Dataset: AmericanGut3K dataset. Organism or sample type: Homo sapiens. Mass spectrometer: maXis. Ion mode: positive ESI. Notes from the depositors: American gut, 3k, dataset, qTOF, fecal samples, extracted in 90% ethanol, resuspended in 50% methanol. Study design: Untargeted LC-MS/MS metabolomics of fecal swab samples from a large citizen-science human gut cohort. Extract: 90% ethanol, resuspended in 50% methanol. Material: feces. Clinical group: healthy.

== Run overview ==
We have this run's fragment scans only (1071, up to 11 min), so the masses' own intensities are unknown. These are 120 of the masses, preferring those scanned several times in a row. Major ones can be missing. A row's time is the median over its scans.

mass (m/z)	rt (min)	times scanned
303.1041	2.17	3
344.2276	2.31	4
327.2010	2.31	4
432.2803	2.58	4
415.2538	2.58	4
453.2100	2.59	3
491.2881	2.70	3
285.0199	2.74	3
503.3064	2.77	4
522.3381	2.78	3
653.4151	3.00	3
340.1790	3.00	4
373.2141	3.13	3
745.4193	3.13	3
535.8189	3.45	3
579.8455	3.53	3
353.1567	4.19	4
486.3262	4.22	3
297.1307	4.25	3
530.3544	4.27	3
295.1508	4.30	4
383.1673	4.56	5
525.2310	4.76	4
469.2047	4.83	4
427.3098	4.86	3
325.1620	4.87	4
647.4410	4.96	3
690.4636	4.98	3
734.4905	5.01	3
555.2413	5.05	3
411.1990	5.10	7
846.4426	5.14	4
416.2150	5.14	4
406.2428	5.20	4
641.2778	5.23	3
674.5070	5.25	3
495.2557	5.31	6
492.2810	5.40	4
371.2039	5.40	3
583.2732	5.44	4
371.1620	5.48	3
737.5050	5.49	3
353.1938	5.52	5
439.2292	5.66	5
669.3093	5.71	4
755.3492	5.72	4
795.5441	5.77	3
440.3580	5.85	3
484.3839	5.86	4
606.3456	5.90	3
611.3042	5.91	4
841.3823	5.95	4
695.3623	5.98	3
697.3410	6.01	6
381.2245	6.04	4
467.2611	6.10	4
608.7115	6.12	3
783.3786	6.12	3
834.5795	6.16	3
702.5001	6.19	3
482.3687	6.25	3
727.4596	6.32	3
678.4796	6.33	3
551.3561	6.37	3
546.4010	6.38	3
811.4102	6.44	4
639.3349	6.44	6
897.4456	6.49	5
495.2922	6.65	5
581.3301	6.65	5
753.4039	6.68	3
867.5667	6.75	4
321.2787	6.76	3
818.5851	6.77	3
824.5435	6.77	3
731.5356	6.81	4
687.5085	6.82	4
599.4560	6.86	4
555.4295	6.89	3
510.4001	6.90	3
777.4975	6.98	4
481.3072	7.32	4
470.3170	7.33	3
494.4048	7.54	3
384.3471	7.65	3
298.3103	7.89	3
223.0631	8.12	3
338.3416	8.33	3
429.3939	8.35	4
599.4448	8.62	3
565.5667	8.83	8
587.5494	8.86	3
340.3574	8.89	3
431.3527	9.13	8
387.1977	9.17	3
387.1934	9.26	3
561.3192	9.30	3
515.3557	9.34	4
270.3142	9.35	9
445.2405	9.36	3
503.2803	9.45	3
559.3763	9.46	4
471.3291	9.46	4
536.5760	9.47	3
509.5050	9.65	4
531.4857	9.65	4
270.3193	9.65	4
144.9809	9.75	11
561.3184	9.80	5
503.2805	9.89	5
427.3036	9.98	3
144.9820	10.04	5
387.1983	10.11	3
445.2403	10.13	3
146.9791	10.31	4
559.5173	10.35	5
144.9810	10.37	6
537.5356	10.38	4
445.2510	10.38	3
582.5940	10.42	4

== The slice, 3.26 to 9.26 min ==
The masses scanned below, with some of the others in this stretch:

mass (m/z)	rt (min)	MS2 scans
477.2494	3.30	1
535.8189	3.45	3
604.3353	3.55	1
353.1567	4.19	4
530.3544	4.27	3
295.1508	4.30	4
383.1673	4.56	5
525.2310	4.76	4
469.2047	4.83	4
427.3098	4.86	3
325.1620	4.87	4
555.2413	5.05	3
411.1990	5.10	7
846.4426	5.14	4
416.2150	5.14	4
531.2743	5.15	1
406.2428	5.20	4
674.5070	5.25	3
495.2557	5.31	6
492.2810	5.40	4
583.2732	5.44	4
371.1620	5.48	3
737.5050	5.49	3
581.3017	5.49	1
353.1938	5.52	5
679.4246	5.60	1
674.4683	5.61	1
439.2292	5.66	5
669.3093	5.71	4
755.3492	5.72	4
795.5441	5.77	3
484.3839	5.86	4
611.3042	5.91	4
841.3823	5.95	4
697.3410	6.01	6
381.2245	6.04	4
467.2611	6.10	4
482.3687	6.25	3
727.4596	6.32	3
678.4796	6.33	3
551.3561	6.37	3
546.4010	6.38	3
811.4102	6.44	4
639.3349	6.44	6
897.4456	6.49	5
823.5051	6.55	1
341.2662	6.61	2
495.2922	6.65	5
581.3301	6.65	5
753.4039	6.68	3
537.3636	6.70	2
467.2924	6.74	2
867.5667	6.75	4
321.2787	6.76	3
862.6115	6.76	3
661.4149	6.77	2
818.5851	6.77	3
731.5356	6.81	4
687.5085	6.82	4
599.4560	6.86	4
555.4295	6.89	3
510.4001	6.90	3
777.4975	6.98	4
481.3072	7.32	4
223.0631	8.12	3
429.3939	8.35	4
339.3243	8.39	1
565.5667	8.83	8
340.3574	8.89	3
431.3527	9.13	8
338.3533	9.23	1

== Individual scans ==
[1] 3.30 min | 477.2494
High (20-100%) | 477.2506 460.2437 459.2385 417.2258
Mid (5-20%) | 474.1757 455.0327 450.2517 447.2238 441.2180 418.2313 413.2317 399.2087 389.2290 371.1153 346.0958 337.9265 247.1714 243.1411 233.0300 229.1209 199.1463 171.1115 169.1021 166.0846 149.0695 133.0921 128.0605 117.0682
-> Ion formula probably C26H37O8+. A better scan would help confirm this. Estimated probability 0.77.
Peaks:
  m/z 229.1209 C15H17O2+
  m/z 233.0300 C8H9O8+
  m/z 389.2290 C23H33O5+ (C3H4O3 lost)
  m/z 413.2317 C25H33O5+ (CH2O2 + H2O lost)
  m/z 417.2258 C24H33O6+ (C2H4O2 lost)
  m/z 459.2385 C26H35O7+ (H2O lost)
  m/z 477.2506 C26H37O8+ (precursor)
Ranked candidates for C26H36O8 [M+H]+:
  Terreustoxin A, C=C1CC2C3(C)CCC(=O)C(C)(C)C3C(O)C(O)C2(C)C2C(=O)OC(C)(C(=O)OC)C(=O)C12C, p=0.13
  not listed, p=0.87

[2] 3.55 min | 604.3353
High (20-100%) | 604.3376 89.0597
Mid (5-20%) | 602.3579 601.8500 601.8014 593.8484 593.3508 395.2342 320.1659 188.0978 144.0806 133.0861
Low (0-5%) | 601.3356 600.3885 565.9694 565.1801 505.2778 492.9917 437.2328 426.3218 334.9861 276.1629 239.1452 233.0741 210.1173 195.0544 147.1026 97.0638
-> Fragments with one fitting formula: 144.0806 C10H10N+, 133.0861 C6H13O3+, 89.0597 C4H9O2+. Commonly read as 133.0861 (polyethylene glycol unit), 89.0597 (polyethylene glycol unit), though other structures fit.

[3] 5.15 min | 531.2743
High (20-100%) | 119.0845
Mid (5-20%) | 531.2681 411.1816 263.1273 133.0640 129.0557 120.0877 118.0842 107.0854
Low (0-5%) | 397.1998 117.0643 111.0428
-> Fragments with one fitting formula: 119.0845 C9H11+, 107.0854 C8H11+.

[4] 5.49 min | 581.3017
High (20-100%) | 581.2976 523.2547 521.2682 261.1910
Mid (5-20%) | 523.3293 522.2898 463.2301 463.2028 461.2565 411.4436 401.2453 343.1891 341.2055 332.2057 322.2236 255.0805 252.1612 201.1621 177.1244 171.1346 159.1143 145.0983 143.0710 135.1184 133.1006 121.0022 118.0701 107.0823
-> Fragments with one fitting formula: 143.0710 C7H11O3+, 133.1006 C10H13+.

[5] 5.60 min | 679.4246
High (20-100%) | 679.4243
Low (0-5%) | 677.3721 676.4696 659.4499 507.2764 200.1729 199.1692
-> Likely CCCCCCCCCC(=O)OCCOCCOCCOCCOCCOCCOCCOCCOCCOCCOCCO (C32H64O13, [M+Na]+). Estimated probability 0.72. Class: Fatty Acyls. This ion alone may not settle the call.
Peaks:
  m/z 199.1692 C12H23O2+ from *CCOC(=O)CCCCCCCCC
  m/z 507.2764 C22H44NaO11+
  m/z 679.4243 C32H64NaO13+ (precursor)

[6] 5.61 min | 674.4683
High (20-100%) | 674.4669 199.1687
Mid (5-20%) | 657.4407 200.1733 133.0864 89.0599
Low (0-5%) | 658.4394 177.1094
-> Comes out with scan 5, and the two masses fit one molecule, C32H64O13, as [M+Na]+ there and [M+NH4]+ here. Likely CCCCCCCCCC(=O)OCCOCCOCCOCCOCCOCCOCCOCCOCCOCCOCCO (C32H64O13, [M+NH4]+). Estimated probability 0.76. Class: Fatty Acyls.
Peaks:
  m/z 89.0599 C4H9O2+ from *CCOCCO
  m/z 133.0864 C6H13O3+ from *CCOCCOCCO
  m/z 199.1687 C12H23O2+ from *CCOC(=O)CCCCCCCCC
  m/z 657.4407 C32H65O13+ (NH3 lost)
  m/z 658.4394 C31H64NO13+ (CH4 lost)
  m/z 674.4669 C32H68NO13+ (precursor)
Ranked candidates for C32H64O13 [M+NH4]+:
  CCCCCCCCCC(=O)OCCOCCOCCOCCOCCOCCOCCOCCOCCOCCOCCO, p=0.76
  not listed, p=0.24

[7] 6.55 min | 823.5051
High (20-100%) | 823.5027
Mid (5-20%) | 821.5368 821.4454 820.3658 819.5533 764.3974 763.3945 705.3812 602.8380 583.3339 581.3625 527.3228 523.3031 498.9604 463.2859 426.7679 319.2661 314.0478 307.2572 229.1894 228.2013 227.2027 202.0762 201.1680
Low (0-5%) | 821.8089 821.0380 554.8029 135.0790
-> Ion formula probably C39H76NaO16+. This ion alone may not settle the call.

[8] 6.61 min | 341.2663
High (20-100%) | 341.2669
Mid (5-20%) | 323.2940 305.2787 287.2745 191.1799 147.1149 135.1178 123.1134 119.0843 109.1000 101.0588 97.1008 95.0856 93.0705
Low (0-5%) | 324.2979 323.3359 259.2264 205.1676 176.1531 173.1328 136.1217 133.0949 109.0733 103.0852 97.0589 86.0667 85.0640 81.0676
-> Ion formula probably C20H37O4+. A better scan would help confirm this.

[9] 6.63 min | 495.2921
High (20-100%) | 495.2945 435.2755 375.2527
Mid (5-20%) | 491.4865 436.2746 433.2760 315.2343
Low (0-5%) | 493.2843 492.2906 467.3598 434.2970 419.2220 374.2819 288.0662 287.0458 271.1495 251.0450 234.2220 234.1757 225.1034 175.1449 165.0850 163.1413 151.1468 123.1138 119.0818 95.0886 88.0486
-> Ion formula probably C25H44NaO8+.

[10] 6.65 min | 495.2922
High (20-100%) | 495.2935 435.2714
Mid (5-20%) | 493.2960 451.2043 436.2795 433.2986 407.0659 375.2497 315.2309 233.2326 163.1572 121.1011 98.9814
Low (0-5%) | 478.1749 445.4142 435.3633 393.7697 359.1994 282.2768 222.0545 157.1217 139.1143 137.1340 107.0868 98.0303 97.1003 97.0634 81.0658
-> Ion formula probably C25H44NaO8+.

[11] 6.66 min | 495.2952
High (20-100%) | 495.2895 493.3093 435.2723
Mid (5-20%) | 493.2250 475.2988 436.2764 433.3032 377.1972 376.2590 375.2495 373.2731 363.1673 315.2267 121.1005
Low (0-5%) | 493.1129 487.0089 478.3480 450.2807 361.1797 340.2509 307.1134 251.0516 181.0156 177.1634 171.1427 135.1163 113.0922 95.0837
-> The ion is C25H44NaO8+. A better scan would help confirm this.

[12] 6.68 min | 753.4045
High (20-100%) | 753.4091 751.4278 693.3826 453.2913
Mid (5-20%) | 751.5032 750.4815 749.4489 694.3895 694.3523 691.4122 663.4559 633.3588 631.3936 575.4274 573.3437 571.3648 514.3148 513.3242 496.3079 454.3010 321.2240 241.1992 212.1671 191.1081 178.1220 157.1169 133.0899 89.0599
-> Neutral losses: C2H4O2 to 693.3826. Fragments with one fitting formula: 89.0599 C4H9O2+. Commonly read as 89.0599 (polyethylene glycol unit), though other structures fit.

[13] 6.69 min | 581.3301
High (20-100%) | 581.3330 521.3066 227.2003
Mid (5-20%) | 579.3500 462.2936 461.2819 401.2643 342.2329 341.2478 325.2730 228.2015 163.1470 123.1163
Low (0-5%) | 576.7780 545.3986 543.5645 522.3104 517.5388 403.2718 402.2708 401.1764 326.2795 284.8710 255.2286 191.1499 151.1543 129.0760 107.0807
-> Ion formula probably C31H49O10+. A better scan would help confirm this. Estimated probability 0.67.
Peaks:
  m/z 123.1163 C9H15+
  m/z 163.1470 C12H19+
  m/z 227.2003 C14H27O2+
  m/z 325.2730 C20H37O3+
  m/z 341.2478 C23H33O2+
  m/z 462.2936 C27H42O6+•
  m/z 521.3066 C29H45O8+ (C2H4O2 lost)
  m/z 581.3330 C31H49O10+ (precursor)

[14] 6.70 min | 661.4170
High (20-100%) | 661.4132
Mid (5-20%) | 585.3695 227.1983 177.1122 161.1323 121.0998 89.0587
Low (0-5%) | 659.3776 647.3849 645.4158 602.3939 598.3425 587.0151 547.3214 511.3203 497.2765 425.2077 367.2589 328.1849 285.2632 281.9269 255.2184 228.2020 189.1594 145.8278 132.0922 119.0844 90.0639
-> Ion formula probably C34H61O12+. A better scan would help confirm this.

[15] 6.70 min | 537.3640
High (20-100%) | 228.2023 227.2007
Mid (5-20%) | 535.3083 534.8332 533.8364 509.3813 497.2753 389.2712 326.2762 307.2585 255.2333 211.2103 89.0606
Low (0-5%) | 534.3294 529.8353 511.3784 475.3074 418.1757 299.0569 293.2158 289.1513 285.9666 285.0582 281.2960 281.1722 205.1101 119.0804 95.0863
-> Ion formula probably C27H53O10+. Estimated probability 0.54.
Peaks:
  m/z 227.2007 C14H27O2+
Ranked candidates for C27H52O10 [M+H]+:
  CCCCCCCCCCCC(=O)OCCOCC(OCCO)C1OCCC(OCCO)C1OCCO, p=0.10
  CCCCCCCCCCCC(=O)OCCOCC(OCCO)C1OCC(OCCO)C1COCCO, p=0.05
  CCCCCCCCCCCC(=O)OCCOCCOCCOCCOCCOCCOCCC(=O)O, p=0.04
  not listed, p=0.81

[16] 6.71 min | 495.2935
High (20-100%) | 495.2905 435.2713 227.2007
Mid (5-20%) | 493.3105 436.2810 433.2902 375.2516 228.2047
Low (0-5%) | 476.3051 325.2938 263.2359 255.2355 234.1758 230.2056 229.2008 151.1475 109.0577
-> Ion formula probably C25H44NaO8+. A better scan would help confirm this. Estimated probability 0.78.
Peaks:
  m/z 227.2007 C14H27O2+
  m/z 433.2902 C24H42NaO5+ (CH2O3 lost)
  m/z 435.2713 C23H40NaO6+ (C2H4O2 lost)
  m/z 495.2905 C25H44NaO8+ (precursor)

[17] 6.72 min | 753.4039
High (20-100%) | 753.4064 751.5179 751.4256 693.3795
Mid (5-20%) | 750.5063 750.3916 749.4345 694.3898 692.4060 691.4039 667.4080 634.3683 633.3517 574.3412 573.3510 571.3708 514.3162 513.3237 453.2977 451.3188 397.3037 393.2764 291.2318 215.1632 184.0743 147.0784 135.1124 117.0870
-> Neutral losses: C2H4O2 to 693.3795. Fragments with one fitting formula: 135.1124 C5H15N2O2+.

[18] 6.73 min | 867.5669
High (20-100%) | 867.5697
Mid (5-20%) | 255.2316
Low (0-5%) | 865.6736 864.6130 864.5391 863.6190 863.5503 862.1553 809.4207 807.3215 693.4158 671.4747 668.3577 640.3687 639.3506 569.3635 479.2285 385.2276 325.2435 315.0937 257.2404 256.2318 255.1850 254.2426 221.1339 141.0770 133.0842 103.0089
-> Ion formula probably C42H84NaO16+. This ion alone may not settle the call.

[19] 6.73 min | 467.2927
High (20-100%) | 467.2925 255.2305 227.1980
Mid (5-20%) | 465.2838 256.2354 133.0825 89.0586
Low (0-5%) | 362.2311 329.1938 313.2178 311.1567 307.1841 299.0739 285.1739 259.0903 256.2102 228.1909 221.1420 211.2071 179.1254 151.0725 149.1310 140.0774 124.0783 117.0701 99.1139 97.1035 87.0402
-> Ion formula probably C31H40NaO2+. A better scan would help confirm this.

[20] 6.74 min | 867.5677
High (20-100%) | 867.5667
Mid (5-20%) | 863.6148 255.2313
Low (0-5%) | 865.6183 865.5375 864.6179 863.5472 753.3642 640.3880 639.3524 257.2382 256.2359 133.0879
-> Ion formula probably C42H84NaO16+. This ion alone may not settle the call.

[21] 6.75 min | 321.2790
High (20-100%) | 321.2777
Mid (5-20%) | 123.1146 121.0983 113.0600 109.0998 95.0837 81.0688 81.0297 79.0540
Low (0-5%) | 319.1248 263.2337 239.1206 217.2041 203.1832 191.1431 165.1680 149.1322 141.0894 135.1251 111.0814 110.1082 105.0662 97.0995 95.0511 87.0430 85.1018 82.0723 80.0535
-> The ion is C21H37O2+.

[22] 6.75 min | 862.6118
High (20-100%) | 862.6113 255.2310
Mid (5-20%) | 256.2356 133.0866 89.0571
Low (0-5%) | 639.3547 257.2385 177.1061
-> Likely CCCCCCCCCCCCCC(=O)OCCOCCOCCOCCOCCOCCOCCOCCOCCOCCOCCOCCOCCOCCO or a close isomer (C42H84O16, [M+NH4]+). Estimated probability 0.76. Class: Fatty Acyls.
Peaks:
  m/z 133.0866 C6H13O3+
  m/z 255.2310 C16H31O2+
  m/z 862.6113 C42H88NO16+ (precursor)

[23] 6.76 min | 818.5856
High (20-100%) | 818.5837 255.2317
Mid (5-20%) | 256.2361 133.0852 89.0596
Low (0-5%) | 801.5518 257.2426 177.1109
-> Likely CCCCCCCCCCCCCC(=O)OCCOCCOCCOCCOCCOCCOCCOCCOCCOCCOCCOCCOCCO or a close isomer (C40H80O15, [M+NH4]+). Estimated probability 0.78. Class: Fatty Acyls.
Peaks:
  m/z 89.0596 C4H9O2+
  m/z 133.0852 C6H13O3+
  m/z 177.1109 C8H17O4+
  m/z 255.2317 C16H31O2+
  m/z 818.5837 C40H84NO15+ (precursor)

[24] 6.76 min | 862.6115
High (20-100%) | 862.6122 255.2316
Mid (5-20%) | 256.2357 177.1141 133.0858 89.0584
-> Likely CCCCCCCCCCCCCC(=O)OCCOCCOCCOCCOCCOCCOCCOCCOCCOCCOCCOCCOCCOCCO or a close isomer (C42H84O16, [M+NH4]+). Estimated probability 0.77. Class: Fatty Acyls.
Peaks:
  m/z 133.0858 C6H13O3+
  m/z 255.2316 C16H31O2+
  m/z 862.6122 C42H88NO16+ (precursor)

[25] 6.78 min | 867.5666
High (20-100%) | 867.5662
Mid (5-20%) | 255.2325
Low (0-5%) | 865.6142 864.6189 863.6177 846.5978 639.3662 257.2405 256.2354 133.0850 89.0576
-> Appears at about the same time as scan 22, and the two masses fit one molecule, C42H84O16, as [M+NH4]+ there and [M+Na]+ here. The ion is then C42H84NaO16+.

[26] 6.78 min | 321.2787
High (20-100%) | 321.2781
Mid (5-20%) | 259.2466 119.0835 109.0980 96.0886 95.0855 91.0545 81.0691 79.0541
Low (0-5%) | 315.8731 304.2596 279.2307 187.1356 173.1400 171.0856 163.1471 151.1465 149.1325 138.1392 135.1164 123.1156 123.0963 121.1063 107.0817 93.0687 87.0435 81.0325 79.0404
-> The ion is C21H37O2+.

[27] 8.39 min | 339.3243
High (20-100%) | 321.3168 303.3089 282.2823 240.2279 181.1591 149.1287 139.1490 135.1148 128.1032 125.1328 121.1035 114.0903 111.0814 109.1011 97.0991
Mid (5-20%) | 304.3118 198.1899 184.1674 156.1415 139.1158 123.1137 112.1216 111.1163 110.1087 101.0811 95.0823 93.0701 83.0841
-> Ion formula probably C22H43O2+.

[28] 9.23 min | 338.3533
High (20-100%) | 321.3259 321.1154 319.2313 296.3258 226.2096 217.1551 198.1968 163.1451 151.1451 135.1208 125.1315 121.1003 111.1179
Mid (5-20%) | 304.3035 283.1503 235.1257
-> Ion formula probably C21H44N3+.

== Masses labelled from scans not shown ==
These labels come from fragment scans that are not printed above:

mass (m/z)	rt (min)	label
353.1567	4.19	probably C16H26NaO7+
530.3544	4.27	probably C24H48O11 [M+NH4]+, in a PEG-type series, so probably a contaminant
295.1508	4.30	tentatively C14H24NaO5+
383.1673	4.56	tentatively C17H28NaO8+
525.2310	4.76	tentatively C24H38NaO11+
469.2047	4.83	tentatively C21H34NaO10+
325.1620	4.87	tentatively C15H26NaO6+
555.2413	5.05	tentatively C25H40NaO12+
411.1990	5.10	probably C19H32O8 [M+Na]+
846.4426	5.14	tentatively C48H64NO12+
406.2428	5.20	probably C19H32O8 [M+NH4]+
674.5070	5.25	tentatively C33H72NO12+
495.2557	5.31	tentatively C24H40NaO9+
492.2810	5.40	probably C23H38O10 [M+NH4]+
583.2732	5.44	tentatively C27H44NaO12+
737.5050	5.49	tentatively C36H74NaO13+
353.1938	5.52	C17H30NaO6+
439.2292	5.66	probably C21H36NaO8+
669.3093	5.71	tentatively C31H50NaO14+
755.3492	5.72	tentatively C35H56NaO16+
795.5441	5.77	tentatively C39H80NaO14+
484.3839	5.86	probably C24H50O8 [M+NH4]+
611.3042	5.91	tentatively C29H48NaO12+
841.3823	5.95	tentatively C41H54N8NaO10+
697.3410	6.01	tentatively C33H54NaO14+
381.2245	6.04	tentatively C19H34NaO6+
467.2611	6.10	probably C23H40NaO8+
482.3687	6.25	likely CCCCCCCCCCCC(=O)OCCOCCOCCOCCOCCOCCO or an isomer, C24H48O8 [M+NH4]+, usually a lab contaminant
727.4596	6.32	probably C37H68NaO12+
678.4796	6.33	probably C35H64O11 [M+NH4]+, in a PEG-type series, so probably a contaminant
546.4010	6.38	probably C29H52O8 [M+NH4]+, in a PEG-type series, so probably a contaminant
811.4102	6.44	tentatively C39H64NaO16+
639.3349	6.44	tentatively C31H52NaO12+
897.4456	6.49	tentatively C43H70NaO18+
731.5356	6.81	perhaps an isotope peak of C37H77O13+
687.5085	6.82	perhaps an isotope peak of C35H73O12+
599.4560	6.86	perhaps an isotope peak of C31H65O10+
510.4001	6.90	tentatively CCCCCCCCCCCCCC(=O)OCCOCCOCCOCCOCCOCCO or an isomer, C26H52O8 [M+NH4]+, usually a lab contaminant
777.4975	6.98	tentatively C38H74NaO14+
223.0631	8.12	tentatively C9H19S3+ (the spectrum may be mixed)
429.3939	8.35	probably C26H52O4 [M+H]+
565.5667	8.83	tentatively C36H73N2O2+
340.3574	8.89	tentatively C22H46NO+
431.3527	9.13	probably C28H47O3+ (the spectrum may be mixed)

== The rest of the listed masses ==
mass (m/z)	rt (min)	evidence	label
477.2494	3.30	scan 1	tentatively C26H37O8+
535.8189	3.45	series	probably an ethoxylated polymer, one of a series with steps of C2H4O
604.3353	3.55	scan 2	no label
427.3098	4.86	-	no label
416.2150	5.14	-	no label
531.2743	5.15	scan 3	no label
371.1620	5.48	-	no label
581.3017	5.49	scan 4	no label
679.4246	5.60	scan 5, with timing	probably [M+Na]+ of the molecule that gives 674.4683 (C32H64O13), usually a lab contaminant
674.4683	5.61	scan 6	likely CCCCCCCCCC(=O)OCCOCCOCCOCCOCCOCCOCCOCCOCCOCCOCCO, C32H64O13 [M+NH4]+, usually a lab contaminant
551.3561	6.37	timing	probably [M+Na]+ of the molecule that gives 546.4010 (C29H52O8), in a PEG-type series, so probably a contaminant
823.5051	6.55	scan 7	tentatively C39H76NaO16+, in a PEG-type series, so probably a contaminant
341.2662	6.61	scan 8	tentatively C20H37O4+
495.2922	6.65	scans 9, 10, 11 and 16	tentatively C25H44NaO8+
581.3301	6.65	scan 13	tentatively C31H49O10+
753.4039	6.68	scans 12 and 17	no label
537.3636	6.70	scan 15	tentatively C27H53O10+
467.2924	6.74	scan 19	tentatively C31H40NaO2+
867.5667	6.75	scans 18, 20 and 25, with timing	probably [M+Na]+ of the molecule that gives 862.6115 (C42H84O16), usually a lab contaminant
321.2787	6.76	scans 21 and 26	probably C21H37O2+
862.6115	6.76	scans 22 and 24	likely CCCCCCCCCCCCCC(=O)OCCOCCOCCOCCOCCOCCOCCOCCOCCOCCOCCOCCOCCOCCO or an isomer, C42H84O16 [M+NH4]+, usually a lab contaminant
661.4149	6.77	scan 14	tentatively C34H61O12+
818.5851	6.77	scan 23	likely CCCCCCCCCCCCCC(=O)OCCOCCOCCOCCOCCOCCOCCOCCOCCOCCOCCOCCOCCO or an isomer, C40H80O15 [M+NH4]+, usually a lab contaminant
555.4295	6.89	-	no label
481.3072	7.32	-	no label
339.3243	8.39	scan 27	tentatively C22H43O2+
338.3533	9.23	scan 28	tentatively C21H44N3+

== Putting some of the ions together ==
- At 5.61 min, 2 masses probably come from one molecule, likely CCCCCCCCCC(=O)OCCOCCOCCOCCOCCOCCOCCOCCOCCOCCOCCO (C32H64O13), usually a lab contaminant: 674.4683 [M+NH4]+ and 679.4246 [M+Na]+.
- At 6.38 min, 2 masses probably come from one molecule, C29H52O8, in a PEG-type series, so probably a contaminant: 546.4010 [M+NH4]+ and 551.3561 [M+Na]+.
- At 6.76 min, 2 masses probably come from one molecule, likely CCCCCCCCCCCCCC(=O)OCCOCCOCCOCCOCCOCCOCCOCCOCCOCCOCCOCCOCCOCCO or an isomer (C42H84O16), usually a lab contaminant: 862.6115 [M+NH4]+ and 867.5667 [M+Na]+.